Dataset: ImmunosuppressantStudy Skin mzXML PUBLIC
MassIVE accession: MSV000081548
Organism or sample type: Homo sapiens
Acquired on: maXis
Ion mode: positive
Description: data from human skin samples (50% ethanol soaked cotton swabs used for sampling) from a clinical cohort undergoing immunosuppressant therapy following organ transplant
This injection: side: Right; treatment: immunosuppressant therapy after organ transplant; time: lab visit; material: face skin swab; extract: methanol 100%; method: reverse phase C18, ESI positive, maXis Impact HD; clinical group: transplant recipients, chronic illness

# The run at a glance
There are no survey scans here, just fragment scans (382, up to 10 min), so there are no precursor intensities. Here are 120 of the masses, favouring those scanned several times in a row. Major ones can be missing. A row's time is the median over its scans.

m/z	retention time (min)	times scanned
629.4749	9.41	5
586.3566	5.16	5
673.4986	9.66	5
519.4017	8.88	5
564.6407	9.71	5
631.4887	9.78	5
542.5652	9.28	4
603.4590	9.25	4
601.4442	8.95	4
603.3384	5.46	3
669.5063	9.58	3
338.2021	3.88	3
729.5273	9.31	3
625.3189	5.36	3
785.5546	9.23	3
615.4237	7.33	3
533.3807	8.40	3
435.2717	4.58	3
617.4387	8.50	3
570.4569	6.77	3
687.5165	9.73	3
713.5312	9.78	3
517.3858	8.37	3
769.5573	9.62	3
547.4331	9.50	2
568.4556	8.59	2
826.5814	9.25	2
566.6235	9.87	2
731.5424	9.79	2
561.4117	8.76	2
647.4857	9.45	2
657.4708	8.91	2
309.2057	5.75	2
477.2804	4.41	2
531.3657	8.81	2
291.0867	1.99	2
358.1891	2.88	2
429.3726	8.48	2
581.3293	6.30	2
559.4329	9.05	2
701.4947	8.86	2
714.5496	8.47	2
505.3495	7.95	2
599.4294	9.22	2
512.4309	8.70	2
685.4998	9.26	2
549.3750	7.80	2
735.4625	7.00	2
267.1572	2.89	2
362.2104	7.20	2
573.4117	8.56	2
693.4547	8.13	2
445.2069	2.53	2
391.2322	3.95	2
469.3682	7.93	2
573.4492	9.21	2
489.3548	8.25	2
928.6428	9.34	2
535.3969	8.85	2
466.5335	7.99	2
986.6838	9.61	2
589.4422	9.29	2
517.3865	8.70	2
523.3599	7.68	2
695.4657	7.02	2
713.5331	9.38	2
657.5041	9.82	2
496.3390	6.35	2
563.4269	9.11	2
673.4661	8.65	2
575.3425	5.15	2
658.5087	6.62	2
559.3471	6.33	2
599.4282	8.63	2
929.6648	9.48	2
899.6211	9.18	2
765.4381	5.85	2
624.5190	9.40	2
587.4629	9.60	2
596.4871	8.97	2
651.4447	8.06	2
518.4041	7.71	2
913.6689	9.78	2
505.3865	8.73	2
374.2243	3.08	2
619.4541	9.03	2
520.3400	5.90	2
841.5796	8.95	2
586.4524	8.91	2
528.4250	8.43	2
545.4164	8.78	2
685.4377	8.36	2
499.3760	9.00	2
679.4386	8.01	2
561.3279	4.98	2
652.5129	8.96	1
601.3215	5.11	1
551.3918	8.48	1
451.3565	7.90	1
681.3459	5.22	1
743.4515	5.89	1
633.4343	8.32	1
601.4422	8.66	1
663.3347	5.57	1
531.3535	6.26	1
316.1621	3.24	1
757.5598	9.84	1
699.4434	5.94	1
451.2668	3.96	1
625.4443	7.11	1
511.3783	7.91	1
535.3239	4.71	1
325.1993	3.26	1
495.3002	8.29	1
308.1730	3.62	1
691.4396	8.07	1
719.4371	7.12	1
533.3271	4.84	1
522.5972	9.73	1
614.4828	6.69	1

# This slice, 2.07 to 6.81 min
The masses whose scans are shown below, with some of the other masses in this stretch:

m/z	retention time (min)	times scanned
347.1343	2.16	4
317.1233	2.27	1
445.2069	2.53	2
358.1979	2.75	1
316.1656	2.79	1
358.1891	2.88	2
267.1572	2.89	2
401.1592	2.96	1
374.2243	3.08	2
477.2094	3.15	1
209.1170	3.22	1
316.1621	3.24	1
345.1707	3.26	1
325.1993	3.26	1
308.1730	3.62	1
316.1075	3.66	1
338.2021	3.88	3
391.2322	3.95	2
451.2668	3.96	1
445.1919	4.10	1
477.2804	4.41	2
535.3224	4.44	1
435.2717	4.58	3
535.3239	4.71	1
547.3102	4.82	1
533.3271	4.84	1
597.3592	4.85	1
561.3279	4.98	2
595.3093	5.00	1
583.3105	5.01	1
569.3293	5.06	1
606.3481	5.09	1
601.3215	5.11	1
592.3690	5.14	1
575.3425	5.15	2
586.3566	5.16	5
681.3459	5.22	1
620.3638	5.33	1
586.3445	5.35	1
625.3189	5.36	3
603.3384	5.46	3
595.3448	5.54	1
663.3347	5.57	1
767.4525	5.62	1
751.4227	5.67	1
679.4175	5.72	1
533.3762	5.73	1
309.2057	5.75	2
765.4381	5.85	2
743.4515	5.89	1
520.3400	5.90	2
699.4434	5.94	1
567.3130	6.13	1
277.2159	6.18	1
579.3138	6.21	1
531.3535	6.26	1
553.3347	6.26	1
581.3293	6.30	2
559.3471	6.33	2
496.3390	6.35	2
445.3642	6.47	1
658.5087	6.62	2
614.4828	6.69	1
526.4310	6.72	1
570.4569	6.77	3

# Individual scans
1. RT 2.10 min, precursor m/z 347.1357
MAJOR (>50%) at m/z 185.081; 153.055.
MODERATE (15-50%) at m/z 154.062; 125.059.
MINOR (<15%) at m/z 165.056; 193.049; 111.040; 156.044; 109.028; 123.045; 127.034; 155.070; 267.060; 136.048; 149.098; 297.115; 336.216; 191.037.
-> C15H23O9+; most likely C15H22O9 as [M+H]+. No structure assigned.
Peaks: m/z 109.028 C6H5O2+ | m/z 125.059 C7H9O2+ | m/z 153.055 C8H9O3+ | m/z 154.062 C8H10O3+• | m/z 155.070 C8H11O3+ | m/z 185.081 C9H13O4+

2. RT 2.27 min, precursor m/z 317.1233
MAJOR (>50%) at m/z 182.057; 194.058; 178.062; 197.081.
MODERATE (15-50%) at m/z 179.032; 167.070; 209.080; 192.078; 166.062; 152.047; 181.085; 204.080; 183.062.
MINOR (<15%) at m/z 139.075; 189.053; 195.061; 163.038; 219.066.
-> C14H21O8+; most likely C14H20O8 as [M+H]+. No structure assigned.
Peaks: m/z 139.075 C8H11O2+ | m/z 152.047 C8H8O3+• | m/z 163.038 C9H7O3+ | m/z 166.062 C9H10O3+• | m/z 167.070 C9H11O3+ | m/z 178.062 C10H10O3+• | m/z 181.085 C10H13O3+ | m/z 182.057 C9H10O4+• | m/z 192.078 C11H12O3+• | m/z 194.058 C10H10O4+• | m/z 197.081 C10H13O4+ | m/z 209.080 C11H13O4+ | m/z 219.066 C12H11O4+

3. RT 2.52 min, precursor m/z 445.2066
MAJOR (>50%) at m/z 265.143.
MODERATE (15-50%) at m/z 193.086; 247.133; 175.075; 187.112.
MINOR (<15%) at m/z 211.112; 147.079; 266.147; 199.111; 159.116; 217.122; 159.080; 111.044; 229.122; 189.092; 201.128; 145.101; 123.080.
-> [M+H]+ of C21H32O10; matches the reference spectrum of C1C(OC2OC(CO)C(O)C(O)C2O)CC2(C)OCC1(C)C2(O)C=CC(C)=CC(=O)O. Isomers are not excluded.
Peaks: m/z 111.044 C6H7O2+ | m/z 123.080 C8H11O+ | m/z 145.101 C11H13+ | m/z 147.079 C10H11O+ | m/z 159.080 C11H11O+ | m/z 159.116 C12H15+ | m/z 175.075 C11H11O2+ | m/z 187.112 C13H15O+ | m/z 189.092 C12H13O2+ | m/z 193.086 C11H13O3+ | m/z 199.111 C14H15O+ | m/z 201.128 C14H17O+ | m/z 211.112 C15H15O+ | m/z 217.122 C14H17O2+ | m/z 229.122 C15H17O2+ | m/z 247.133 C15H19O3+ | m/z 265.143 C15H21O4+

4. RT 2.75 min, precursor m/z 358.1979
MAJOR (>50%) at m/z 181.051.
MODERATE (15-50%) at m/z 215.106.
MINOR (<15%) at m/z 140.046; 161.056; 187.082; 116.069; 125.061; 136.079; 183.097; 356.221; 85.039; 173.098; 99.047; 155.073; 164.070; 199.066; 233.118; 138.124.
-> No annotation.

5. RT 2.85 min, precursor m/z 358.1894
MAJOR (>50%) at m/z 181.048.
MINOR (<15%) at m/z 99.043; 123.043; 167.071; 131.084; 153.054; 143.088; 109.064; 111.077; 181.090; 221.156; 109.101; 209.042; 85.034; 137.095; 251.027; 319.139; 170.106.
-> Low-mass fragments fit 109.101 C8H13+.

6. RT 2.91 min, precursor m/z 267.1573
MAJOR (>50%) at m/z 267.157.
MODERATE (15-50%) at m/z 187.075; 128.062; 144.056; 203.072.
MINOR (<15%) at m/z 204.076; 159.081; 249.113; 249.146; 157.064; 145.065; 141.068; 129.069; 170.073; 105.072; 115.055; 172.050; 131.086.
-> Neutral losses: H2O to 249.146. Tentative formulas, best first: C15H23O4+, score 0.47.

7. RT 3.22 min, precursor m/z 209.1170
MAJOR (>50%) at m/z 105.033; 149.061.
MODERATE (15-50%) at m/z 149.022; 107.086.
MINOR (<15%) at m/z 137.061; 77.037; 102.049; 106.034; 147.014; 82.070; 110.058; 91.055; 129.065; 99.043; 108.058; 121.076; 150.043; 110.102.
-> C12H17O3+; most likely C12H16O3 as [M+H]+. No structure assigned.
Chance of each structure for C12H16O3 [M+H]+: 2-propoxyethyl benzoate, CCCOCCOC(=O)c1ccccc1, p=39% | 2-propan-2-yloxyethyl benzoate, CC(C)OCCOC(=O)c1ccccc1, p=8% | something else, p=53%
Peaks: m/z 91.055 C7H7+ | m/z 99.043 C5H7O2+ | m/z 105.033 C7H5O+ | m/z 107.086 C8H11+

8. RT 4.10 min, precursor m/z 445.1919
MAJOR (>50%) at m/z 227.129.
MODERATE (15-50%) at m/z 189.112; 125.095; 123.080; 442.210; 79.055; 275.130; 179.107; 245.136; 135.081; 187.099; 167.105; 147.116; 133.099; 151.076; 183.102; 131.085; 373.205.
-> Low-mass fragments fit 135.081 C9H11O+, 131.085 C10H11+, 79.055 C6H7+.

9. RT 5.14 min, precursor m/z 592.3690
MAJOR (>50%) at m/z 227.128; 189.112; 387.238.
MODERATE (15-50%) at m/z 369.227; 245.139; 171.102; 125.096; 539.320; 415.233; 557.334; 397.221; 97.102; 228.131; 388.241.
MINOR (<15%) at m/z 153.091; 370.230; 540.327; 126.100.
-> C29H54NO11+; most likely C29H50O11 as [M+NH4]+. No structure assigned.
Peaks: m/z 97.102 C7H13+ | m/z 125.096 C8H13O+ | m/z 153.091 C9H13O2+ | m/z 171.102 C9H15O3+ | m/z 189.112 C9H17O4+ | m/z 227.128 C12H19O4+ | m/z 245.139 C12H21O5+ | m/z 369.227 C20H33O6+ | m/z 387.238 C20H35O7+ | m/z 415.233 C21H35O8+ | m/z 539.320 C29H47O9+ | m/z 540.327 C29H48O9+• | m/z 557.334 C29H49O10+

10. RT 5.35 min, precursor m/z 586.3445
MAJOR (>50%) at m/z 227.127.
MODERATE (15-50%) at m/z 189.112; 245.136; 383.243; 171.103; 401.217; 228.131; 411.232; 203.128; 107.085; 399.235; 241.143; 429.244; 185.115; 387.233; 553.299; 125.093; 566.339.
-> Neutral losses: HF to 566.339. Low-mass fragments fit 107.085 C8H11+.

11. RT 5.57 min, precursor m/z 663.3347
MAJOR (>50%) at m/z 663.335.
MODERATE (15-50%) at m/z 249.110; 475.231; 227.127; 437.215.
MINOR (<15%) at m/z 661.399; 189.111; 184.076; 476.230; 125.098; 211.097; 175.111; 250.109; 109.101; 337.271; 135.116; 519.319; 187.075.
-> Ion formula probably C33H52NaO12+. This ion alone may not settle the call.
Peaks: m/z 109.101 C8H13+ | m/z 135.116 C10H15+ | m/z 175.111 C12H15O+ | m/z 187.075 C12H11O2+ | m/z 211.097 C11H15O4+ | m/z 227.127 C12H19O4+ | m/z 249.110 C12H18NaO4+ | m/z 337.271 C19H38NaO3+ | m/z 519.319 C26H47O10+ | m/z 663.335 precursor

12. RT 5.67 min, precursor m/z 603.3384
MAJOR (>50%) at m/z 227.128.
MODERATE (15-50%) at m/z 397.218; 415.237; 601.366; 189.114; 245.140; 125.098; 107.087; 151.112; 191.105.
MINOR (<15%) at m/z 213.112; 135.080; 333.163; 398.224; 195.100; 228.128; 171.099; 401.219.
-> Ion formula probably C30H51O12+. A better scan would help confirm this.

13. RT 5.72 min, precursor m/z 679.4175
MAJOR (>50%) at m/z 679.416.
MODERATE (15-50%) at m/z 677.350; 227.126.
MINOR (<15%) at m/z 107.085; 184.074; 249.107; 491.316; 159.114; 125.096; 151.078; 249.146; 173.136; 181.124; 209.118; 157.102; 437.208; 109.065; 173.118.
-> Low-mass fragments fit 157.102 C12H13+, 109.065 C7H9O+, 107.085 C8H11+.

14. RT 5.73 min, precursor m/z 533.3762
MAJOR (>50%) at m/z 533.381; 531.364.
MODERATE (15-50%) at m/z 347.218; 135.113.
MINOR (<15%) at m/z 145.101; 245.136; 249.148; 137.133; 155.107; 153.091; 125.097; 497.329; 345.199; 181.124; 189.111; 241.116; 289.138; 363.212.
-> Low-mass fragments fit 155.107 C9H15O2+, 145.101 C11H13+, 137.133 C10H17+.

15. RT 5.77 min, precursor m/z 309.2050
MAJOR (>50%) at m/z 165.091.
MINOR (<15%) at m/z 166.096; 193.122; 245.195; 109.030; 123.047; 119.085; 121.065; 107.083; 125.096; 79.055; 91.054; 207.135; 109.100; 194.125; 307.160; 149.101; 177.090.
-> Ion formula probably C18H29O4+.
Peaks: m/z 79.055 C6H7+ | m/z 91.054 C7H7+ | m/z 119.085 C9H11+ | m/z 121.065 C8H9O+ | m/z 125.096 C8H13O+ | m/z 165.091 C10H13O2+ | m/z 193.122 C12H17O2+

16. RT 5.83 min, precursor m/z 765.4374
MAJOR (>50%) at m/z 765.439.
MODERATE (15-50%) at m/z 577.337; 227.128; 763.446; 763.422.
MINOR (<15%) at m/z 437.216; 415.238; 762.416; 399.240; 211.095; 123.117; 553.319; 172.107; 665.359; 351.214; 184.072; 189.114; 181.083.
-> Low-mass fragments fit 123.117 C9H15+.

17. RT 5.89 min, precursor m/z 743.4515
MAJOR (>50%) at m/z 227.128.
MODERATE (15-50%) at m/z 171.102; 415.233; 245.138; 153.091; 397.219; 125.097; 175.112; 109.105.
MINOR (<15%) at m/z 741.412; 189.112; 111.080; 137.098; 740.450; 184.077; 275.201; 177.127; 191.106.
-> Low-mass fragments fit 171.102 C9H15O3+, 125.097 C8H13O+.

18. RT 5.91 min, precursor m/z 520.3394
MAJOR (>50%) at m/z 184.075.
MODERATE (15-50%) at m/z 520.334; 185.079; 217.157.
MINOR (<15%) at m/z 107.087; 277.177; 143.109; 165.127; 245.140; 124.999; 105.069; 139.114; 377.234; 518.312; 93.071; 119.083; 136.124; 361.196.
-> Ion formula probably C26H51NO7P+. Likely class: Glycerophospholipids.
Peaks: m/z 105.069 C8H9+ | m/z 165.127 C11H17O+ | m/z 184.075 C12H10NO+ | m/z 217.157 C15H21O+ | m/z 245.140 C15H19NO2+•

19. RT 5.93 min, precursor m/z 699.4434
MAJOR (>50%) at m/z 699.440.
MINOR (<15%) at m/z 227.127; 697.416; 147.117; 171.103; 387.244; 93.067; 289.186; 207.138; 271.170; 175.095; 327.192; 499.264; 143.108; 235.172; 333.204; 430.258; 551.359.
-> Low-mass fragments fit 147.117 C11H15+.

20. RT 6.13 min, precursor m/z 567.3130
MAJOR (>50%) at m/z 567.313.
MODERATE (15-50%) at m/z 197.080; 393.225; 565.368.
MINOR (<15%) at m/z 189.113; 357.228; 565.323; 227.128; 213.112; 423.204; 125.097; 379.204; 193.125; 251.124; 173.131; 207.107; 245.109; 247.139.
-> Low-mass fragments fit 125.097 C8H13O+.

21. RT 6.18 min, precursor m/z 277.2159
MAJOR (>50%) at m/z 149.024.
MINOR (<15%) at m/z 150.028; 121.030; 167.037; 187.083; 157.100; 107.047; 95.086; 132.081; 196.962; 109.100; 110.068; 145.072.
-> Ion formula probably C18H29O2+. The call may need more than this one scan. Some main peaks are unassigned, so the spectrum may be mixed.

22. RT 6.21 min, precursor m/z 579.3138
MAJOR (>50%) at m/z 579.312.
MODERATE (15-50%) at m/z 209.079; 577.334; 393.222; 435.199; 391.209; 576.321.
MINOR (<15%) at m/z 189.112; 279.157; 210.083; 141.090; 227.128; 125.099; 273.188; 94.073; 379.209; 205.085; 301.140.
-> Ion formula probably C29H48NaO10+.
Peaks: m/z 189.112 C9H17O4+ | m/z 205.085 C10H14NaO3+ | m/z 209.079 C9H14NaO4+ | m/z 227.128 C12H19O4+ | m/z 279.157 C14H24NaO4+ | m/z 301.140 C16H22NaO4+ | m/z 379.209 C19H32NaO6+ | m/z 391.209 C20H32NaO6+ | m/z 435.199 C21H32NaO8+ | m/z 579.312 precursor

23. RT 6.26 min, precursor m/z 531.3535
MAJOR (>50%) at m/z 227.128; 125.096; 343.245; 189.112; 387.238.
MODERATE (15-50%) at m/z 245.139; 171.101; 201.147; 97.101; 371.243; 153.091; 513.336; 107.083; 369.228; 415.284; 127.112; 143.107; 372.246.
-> Ion formula probably C28H51O9+.
Peaks: m/z 97.101 C7H13+ | m/z 125.096 C8H13O+ | m/z 127.112 C8H15O+ | m/z 143.107 C8H15O2+ | m/z 153.091 C9H13O2+ | m/z 171.101 C9H15O3+ | m/z 189.112 C9H17O4+ | m/z 227.128 C12H19O4+ | m/z 245.139 C12H21O5+ | m/z 369.228 C20H33O6+ | m/z 371.243 C20H35O6+ | m/z 387.238 C20H35O7+ | m/z 415.284 C26H39O4+

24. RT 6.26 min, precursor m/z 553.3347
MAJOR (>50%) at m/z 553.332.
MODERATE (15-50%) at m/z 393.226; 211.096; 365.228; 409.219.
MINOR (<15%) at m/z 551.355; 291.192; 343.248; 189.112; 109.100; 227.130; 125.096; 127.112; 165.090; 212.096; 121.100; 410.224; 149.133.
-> Ion formula probably C28H50NaO9+.
Peaks: m/z 125.096 C8H13O+ | m/z 127.112 C8H15O+ | m/z 149.133 C11H17+ | m/z 165.090 C10H13O2+ | m/z 189.112 C9H17O4+ | m/z 211.096 C11H15O4+ | m/z 291.192 C16H28NaO3+ | m/z 343.248 C19H35O5+ | m/z 365.228 C19H34NaO5+ | m/z 393.226 C20H34NaO6+ | m/z 409.219 C20H34NaO7+ | m/z 553.332 precursor

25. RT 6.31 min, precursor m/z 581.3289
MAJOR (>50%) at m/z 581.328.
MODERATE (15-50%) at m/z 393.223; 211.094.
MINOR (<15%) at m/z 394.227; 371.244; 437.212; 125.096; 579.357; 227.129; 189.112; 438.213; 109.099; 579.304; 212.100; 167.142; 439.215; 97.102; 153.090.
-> Ion formula probably C29H50NaO10+.
Peaks: m/z 97.102 C7H13+ | m/z 125.096 C8H13O+ | m/z 167.142 C11H19O+ | m/z 189.112 C9H17O4+ | m/z 211.094 C9H16NaO4+ | m/z 227.129 C12H19O4+ | m/z 371.244 C20H35O6+ | m/z 393.223 C20H34NaO6+ | m/z 581.328 precursor

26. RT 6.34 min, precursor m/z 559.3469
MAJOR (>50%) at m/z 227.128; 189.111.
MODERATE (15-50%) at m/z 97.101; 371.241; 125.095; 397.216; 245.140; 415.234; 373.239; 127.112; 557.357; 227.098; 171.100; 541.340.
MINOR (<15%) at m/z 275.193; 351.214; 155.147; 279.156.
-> Ion formula probably C29H51O10+.
Peaks: m/z 97.101 C7H13+ | m/z 127.112 C8H15O+ | m/z 189.111 C9H17O4+ | m/z 227.128 C12H19O4+ | m/z 371.241 C20H35O6+ | m/z 415.234 C21H35O8+ | m/z 541.340 C29H49O9+

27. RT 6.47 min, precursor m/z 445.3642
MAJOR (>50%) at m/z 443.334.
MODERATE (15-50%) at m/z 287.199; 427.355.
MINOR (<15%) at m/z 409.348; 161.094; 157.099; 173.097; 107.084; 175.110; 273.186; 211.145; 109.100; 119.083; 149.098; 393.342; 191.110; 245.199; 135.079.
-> Ion formula probably C29H49O3+. A better scan would help confirm this. Some main peaks are unassigned, so the spectrum may be mixed.

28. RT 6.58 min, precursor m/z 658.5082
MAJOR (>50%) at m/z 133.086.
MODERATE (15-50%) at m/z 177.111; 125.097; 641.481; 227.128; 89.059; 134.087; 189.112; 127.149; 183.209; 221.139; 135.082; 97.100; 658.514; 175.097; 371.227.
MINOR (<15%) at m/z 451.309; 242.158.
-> C33H72NO11+; most likely C33H68O11 as [M+NH4]+. No structure assigned.
Chance of each structure for C33H68O11 [M+NH4]+: C13-Alcohol-10-ethoxylate, CCCCCCCCCCCCCOCCOCCOCCOCCOCCOCCOCCOCCOCCOCCO, p=22% | something else, p=78%
Peaks: m/z 89.059 C4H9O2+ | m/z 97.100 C7H13+ | m/z 125.097 C8H13O+ | m/z 127.149 C9H19+ | m/z 133.086 C6H13O3+ | m/z 175.097 C8H15O4+ | m/z 177.111 C8H17O4+ | m/z 189.112 C9H17O4+ | m/z 221.139 C10H21O5+ | m/z 227.128 C12H19O4+ | m/z 371.227 C16H35O9+ | m/z 641.481 C33H69O11+ | m/z 658.514 precursor

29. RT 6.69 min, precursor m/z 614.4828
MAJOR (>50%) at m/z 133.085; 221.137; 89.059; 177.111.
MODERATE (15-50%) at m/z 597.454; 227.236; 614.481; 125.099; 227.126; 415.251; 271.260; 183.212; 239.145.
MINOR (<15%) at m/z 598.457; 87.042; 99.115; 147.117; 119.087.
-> Ion formula C31H68NO10+; adduct and structure open. A better scan would help confirm this.

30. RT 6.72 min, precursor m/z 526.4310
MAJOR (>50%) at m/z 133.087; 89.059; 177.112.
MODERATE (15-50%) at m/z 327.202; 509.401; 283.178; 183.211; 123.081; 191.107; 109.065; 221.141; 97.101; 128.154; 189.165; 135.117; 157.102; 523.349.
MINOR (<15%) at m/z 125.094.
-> Ion formula probably C27H60NO8+.
Peaks: m/z 97.101 C7H13+ | m/z 109.065 C7H9O+ | m/z 123.081 C8H11O+ | m/z 135.117 C10H15+ | m/z 157.102 C12H13+ | m/z 183.211 C13H27+ | m/z 191.107 C12H15O2+ | m/z 327.202 C14H31O8+

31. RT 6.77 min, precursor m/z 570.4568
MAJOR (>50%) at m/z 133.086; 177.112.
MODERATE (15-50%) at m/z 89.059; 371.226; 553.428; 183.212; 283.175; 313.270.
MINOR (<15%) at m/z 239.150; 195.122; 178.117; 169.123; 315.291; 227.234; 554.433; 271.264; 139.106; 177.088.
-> Ion formula probably C29H64NO9+.
Chance of each structure for C29H60O9 [M+NH4]+: CCCCCCCCCCCCCOCCOCCOCCOCCOCCOCCOCCOCCO, p=19% | something else, p=81%
Peaks: m/z 89.059 C4H9O2+ | m/z 133.086 C6H13O3+ | m/z 169.123 C10H17O2+ | m/z 177.112 C8H17O4+ | m/z 195.122 C8H19O5+ | m/z 239.150 C10H23O6+ | m/z 271.264 C17H35O2+ | m/z 283.175 C12H27O7+ | m/z 371.226 C16H35O9+ | m/z 553.428 C29H61O9+

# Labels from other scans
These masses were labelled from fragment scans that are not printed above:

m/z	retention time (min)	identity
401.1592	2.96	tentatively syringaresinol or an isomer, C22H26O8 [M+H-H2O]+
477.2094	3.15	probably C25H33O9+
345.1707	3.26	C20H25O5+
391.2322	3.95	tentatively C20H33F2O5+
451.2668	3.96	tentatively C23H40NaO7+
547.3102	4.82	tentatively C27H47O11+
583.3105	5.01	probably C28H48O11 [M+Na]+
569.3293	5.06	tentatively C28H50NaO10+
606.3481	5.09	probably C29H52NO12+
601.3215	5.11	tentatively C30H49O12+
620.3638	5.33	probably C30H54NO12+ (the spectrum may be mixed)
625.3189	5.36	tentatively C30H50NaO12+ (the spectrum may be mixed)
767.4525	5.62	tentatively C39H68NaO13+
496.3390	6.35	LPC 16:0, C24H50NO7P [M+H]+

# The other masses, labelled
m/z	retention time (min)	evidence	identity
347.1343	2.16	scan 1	probably C15H22O9 [M+H]+
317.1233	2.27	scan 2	probably C14H20O8 [M+H]+
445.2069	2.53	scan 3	putatively CC(C=CC1(O)C2(C)COC1(C)CC(OC1OC(CO)C(O)C(O)C1O)C2)=CC(=O)O or an isomer, C21H32O10 [M+H]+
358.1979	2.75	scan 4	not assigned
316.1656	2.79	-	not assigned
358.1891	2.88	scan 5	not assigned
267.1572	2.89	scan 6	not assigned
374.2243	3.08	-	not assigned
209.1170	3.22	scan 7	probably C12H16O3 [M+H]+
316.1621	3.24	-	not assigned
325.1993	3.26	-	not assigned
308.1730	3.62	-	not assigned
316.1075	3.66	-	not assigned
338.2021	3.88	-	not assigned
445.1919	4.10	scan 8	not assigned
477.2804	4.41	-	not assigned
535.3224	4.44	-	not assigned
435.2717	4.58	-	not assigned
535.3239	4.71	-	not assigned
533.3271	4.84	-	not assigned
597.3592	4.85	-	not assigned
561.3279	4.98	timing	probably [M+H]+ of the molecule that gives 583.3105 (C28H48O11)
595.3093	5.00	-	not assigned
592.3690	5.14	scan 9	probably C29H50O11 [M+NH4]+
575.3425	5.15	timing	probably [M+H]+ of the molecule that gives 592.3690 (C29H50O11)
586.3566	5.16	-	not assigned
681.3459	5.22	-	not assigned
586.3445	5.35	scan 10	not assigned
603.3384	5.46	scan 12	tentatively C30H51O12+
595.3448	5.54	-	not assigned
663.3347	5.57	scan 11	tentatively C33H52NaO12+
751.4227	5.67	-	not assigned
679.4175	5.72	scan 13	not assigned
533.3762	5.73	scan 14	not assigned
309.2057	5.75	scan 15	tentatively C18H29O4+
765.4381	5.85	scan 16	not assigned
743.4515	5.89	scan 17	not assigned
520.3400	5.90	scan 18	tentatively C26H51NO7P+
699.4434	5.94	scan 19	not assigned
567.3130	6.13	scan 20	not assigned
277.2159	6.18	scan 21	tentatively C18H29O2+ (the spectrum may be mixed)
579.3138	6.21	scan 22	tentatively C29H48NaO10+
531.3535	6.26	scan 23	tentatively C28H51O9+
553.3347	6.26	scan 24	tentatively C28H50NaO9+
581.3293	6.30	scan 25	tentatively C29H50NaO10+
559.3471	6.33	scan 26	tentatively C29H51O10+
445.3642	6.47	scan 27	tentatively C29H49O3+ (the spectrum may be mixed)
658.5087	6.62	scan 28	probably C33H68O11 [M+NH4]+
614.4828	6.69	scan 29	probably C31H68NO10+
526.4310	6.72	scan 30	tentatively C27H60NO8+
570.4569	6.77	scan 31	tentatively C29H64NO9+

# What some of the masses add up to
- At 5.01 min, 2 masses probably come from one molecule, C28H48O11: 583.3105 [M+Na]+ and 561.3279 [M+H]+.
- At 5.14 min, 2 masses probably come from one molecule, C29H50O11: 592.3690 [M+NH4]+ and 575.3425 [M+H]+.